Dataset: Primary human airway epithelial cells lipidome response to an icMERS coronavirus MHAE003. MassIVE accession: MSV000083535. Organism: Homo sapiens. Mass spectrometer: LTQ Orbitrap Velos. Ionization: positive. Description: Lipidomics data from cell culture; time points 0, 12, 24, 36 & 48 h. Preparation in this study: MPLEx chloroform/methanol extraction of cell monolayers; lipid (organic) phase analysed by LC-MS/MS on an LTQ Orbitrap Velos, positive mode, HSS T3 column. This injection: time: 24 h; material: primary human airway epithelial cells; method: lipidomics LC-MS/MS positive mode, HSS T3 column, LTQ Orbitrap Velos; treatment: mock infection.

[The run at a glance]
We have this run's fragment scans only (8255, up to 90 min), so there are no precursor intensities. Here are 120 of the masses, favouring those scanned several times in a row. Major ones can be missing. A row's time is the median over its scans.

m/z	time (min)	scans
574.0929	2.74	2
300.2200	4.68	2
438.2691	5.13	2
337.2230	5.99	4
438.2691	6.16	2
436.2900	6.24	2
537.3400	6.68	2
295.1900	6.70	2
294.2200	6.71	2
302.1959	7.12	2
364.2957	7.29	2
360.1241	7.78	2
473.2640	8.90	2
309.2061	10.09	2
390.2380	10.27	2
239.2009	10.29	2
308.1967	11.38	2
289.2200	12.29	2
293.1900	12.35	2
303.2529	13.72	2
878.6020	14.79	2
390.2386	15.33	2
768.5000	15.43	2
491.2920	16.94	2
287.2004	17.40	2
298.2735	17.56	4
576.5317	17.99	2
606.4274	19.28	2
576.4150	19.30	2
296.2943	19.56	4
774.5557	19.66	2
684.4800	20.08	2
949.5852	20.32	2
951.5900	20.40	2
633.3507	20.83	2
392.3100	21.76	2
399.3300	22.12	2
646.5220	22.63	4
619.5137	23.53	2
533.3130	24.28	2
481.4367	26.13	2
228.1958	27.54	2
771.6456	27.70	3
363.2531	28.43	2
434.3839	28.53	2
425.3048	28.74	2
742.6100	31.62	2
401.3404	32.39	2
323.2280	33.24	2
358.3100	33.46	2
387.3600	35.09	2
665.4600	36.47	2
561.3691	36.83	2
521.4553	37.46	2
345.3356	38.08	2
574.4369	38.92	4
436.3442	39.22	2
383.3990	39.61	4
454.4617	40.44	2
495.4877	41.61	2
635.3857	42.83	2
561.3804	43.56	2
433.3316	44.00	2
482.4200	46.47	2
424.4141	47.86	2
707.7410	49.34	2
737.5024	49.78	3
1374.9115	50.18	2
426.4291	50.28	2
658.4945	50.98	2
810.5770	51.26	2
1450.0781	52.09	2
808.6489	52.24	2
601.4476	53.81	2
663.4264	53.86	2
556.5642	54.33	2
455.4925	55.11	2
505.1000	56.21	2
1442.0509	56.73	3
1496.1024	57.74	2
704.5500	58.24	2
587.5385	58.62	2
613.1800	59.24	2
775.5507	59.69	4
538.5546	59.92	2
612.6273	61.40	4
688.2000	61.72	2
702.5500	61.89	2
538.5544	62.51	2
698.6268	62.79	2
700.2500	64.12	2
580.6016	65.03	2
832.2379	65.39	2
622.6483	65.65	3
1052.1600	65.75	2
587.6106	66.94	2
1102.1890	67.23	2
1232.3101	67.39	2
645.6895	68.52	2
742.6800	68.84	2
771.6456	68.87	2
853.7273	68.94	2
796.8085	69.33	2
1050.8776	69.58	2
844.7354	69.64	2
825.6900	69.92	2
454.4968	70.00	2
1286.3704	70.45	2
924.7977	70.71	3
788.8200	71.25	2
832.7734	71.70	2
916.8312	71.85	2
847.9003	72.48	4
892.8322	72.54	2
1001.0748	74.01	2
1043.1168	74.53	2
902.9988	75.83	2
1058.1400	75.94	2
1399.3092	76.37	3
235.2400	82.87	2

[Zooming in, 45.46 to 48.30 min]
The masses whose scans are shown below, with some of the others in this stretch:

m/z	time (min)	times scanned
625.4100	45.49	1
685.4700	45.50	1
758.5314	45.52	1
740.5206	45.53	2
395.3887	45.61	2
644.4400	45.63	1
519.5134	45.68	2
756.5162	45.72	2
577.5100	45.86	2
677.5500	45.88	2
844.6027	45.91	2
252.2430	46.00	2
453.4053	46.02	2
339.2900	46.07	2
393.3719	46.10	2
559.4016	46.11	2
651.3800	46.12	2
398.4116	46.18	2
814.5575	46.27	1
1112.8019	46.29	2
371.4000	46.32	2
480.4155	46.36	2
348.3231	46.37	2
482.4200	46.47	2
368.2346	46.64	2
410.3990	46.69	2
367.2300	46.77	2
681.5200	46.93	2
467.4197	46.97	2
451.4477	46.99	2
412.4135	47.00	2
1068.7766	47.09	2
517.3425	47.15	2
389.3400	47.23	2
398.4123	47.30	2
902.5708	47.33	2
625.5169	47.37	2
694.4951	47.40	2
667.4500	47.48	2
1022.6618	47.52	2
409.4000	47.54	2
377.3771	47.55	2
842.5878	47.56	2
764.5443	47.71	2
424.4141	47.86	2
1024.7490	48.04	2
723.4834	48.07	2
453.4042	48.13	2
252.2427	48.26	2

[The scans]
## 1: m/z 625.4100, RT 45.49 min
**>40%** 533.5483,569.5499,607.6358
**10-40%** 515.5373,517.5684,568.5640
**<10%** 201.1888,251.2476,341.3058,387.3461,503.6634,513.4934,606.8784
Ion formula probably C38H57O7+. Another ion of the same compound would help confirm this. Much of the strong signal is not assigned to this ion.

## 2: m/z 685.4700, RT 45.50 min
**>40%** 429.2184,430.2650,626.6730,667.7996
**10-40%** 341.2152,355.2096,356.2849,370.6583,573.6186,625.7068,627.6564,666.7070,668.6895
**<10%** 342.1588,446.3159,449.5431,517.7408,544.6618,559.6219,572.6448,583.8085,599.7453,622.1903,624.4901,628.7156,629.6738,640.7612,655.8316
Reads as siloxane background ion. This scan alone may not settle the call. Estimated probability 0.93.

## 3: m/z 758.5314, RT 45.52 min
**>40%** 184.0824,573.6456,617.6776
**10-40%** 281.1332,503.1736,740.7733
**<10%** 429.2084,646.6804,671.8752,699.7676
Ion formula probably C41H77NO9P+. Much of the strong signal is not assigned to this ion.

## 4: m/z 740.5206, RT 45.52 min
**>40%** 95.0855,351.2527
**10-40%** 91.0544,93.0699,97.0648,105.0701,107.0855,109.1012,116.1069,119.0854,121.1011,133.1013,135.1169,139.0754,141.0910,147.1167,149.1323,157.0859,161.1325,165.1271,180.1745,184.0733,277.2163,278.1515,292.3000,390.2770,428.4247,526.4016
Probably PE O-36:5;O, C41H74NO8P, as [M+H]+. Estimated probability 0.87.
Annotated peaks:
91.0544 = C7H7+
93.0699 = C7H9+
95.0855 = C7H11+
97.0648 = C6H9O+
105.0701 = C8H9+
107.0855 = C8H11+
109.1012 = C8H13+
116.1069 = C6H14NO+
119.0854 = C9H11+
121.1011 = C9H13+
133.1013 = C10H13+
135.1169 = C10H15+
139.0754 = C8H11O2+
141.0910 = C8H13O2+
147.1167 = C11H15+
149.1323 = C11H17+
157.0859 = C8H13O3+
161.1325 = C12H17+
165.1271 = C11H17O+
180.1745 = C12H22N+
184.0733 = C5H15NO4P+
277.2163 = C18H29O2+
278.1515 = C12H25NO4P+
292.3000 = C20H38N+
351.2527 = C21H35O4+
428.4247 = C30H54N+
526.4016 = C30H57NO4P+

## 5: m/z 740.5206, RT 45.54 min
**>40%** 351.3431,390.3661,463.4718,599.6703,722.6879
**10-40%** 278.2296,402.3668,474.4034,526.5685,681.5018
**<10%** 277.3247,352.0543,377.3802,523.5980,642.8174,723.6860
The ion is C41H75NO8P+. This scan alone may not settle the call. Much of the strong signal is not assigned to this ion.

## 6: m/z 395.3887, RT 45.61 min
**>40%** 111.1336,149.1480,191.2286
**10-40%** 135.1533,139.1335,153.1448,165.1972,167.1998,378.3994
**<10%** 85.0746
The ion is C26H51O2+. This scan alone may not settle the call. Much of the strong signal is not assigned to this ion.

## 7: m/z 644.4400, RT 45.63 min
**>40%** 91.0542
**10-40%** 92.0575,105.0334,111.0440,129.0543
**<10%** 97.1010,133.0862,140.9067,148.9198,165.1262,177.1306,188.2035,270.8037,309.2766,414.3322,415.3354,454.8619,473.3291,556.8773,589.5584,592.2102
Fragments with one fitting formula: 133.0862 C6H13O3+, 97.1010 C7H13+, 91.0542 C7H7+.

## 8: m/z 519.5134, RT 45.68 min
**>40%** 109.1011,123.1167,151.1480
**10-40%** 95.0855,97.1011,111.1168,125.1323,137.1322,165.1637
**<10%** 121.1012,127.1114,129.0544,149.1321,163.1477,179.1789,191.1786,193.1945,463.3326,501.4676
Candidate ion formulas, none certain: C35H67O2+ 0.73. Assuming C35H67O2+: fragments: 193.1945 C14H25+, 191.1786 C14H23+, 179.1789 C13H23+, 165.1637 C12H21+, 163.1477 C12H19+, 151.1480 C11H19+, 149.1321 C11H17+, 137.1322 C10H17+, 127.1114 C8H15O+, 125.1323 C9H17+, 123.1167 C9H15+, 121.1012 C9H13+, 111.1168 C8H15+, 109.1011 C8H13+, 97.1011 C7H13+, 95.0855 C7H11+.

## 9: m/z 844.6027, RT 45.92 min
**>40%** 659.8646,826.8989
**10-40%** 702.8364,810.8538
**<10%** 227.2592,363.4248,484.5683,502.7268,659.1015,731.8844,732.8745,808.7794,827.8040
Ion formula probably C46H87NO10P+. This scan alone may not settle the call. Much of the strong signal is not assigned to this ion.

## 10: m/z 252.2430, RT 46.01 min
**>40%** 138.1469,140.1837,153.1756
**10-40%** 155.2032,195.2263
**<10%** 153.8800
The ion is C15H30N3+. This scan alone may not settle the call. Much of the strong signal is not assigned to this ion.

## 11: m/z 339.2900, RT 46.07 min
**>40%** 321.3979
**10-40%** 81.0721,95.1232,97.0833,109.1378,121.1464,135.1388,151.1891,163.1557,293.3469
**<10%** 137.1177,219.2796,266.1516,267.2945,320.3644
The ion is C21H39O3+. This scan alone may not settle the call. Much of the strong signal is not assigned to this ion.

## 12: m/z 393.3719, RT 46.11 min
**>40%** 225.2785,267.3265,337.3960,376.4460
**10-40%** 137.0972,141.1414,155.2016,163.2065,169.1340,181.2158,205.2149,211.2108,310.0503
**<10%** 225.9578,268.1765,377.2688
Ion formula probably C26H49O2+. This scan alone may not settle the call. Much of the strong signal is not assigned to this ion.

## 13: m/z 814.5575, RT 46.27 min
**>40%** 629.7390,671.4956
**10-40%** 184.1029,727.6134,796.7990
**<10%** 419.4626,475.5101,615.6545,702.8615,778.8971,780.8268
Ion formula probably C44H81NO10P+.

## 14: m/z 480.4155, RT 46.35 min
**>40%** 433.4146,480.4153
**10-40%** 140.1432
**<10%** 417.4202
Fragments with one fitting formula: 140.1432 C9H18N+. Candidate ion formulas, none certain: C28H54N3O3+ 0.45.

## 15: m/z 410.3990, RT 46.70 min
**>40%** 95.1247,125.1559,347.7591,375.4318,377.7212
Ion formula probably C26H52NO2+. This scan alone may not settle the call. Much of the strong signal is not assigned to this ion.

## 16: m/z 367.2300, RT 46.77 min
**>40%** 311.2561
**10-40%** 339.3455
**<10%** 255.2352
Candidate ion formulas, none certain: C21H35O3S+ 0.15.

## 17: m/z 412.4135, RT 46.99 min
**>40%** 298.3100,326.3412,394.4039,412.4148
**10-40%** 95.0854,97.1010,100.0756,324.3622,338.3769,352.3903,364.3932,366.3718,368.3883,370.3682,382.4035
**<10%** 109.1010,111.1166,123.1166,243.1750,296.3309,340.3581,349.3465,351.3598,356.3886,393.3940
Likely formula C26H53NO2 ([M+H]+, ion C26H54NO2+). Estimated probability 0.81.
Annotated peaks:
95.0854 = C7H11+
97.1010 = C7H13+
100.0756 = C5H10NO+
109.1010 = C8H13+
111.1166 = C8H15+
123.1166 = C9H15+
296.3309 = C20H42N+ (loss of C6H12O2)
298.3100 = C19H40NO+ (loss of C7H14O)
324.3622 = C22H46N+ (loss of C4H8O2)
326.3412 = C21H44NO+ (loss of C5H10O)
338.3769 = C23H48N+ (loss of C3H6O2)
340.3581 = C22H46NO+ (loss of C4H8O)
349.3465 = C24H45O+
351.3598 = C24H47O+ (loss of C2H7NO)
356.3886 = C23H50NO+ (loss of C3H4O)
364.3932 = C25H50N+ (loss of CH4O2)
366.3718 = C24H48NO+ (loss of C2H6O)
368.3883 = C24H50NO+ (loss of C2H4O)
370.3682 = C23H48NO2+ (loss of C3H6)
382.4035 = C25H52NO+ (loss of CH2O)
394.4039 = C26H52NO+ (loss of H2O)
412.4148 = precursor

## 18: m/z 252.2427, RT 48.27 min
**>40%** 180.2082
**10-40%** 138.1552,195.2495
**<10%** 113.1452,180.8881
The ion is C15H30N3+. This scan alone may not settle the call. Much of the strong signal is not assigned to this ion.

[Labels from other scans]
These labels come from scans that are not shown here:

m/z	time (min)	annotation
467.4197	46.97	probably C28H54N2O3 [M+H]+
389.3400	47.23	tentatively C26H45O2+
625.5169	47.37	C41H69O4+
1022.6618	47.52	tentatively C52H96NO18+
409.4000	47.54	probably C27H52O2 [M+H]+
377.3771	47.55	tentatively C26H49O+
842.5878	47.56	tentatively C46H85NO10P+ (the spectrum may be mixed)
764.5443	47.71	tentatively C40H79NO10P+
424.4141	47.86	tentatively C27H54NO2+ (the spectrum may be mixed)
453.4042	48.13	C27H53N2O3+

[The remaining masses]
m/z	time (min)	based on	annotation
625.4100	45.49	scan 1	tentatively C38H57O7+ (the spectrum may be mixed)
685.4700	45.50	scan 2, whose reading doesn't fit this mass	no label
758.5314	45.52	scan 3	tentatively C41H77NO9P+ (the spectrum may be mixed)
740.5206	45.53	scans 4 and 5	likely PE O-36:5;O, C41H74NO8P [M+H]+
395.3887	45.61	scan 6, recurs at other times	probably C26H51O2+ (the spectrum may be mixed) (perhaps background, or a peak's tail)
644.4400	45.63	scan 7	no label
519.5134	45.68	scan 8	no label
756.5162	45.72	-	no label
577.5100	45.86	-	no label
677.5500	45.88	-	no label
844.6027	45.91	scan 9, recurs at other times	tentatively C46H87NO10P+ (the spectrum may be mixed) (perhaps background, or a peak's tail)
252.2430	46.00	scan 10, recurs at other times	probably C15H30N3+ (the spectrum may be mixed) (perhaps background, or a peak's tail)
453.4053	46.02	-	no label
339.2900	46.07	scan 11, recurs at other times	probably C21H39O3+ (the spectrum may be mixed) (perhaps background, or a peak's tail)
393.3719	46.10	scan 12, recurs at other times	tentatively C26H49O2+ (the spectrum may be mixed) (perhaps background, or a peak's tail)
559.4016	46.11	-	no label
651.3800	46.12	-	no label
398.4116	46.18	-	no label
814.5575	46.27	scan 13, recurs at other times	tentatively C44H81NO10P+ (perhaps background, or a peak's tail)
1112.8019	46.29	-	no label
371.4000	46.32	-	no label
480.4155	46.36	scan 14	no label
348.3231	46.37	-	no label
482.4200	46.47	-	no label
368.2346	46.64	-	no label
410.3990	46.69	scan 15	tentatively C26H52NO2+ (the spectrum may be mixed)
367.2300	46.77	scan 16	no label
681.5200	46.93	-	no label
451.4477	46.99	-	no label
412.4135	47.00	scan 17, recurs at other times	probably C26H53NO2 [M+H]+ (perhaps background, or a peak's tail)
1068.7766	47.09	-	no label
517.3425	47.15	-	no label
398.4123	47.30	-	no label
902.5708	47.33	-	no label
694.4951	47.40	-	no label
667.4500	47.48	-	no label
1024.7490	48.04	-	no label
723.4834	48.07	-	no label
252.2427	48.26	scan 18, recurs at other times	probably C15H30N3+ (the spectrum may be mixed) (perhaps background, or a peak's tail)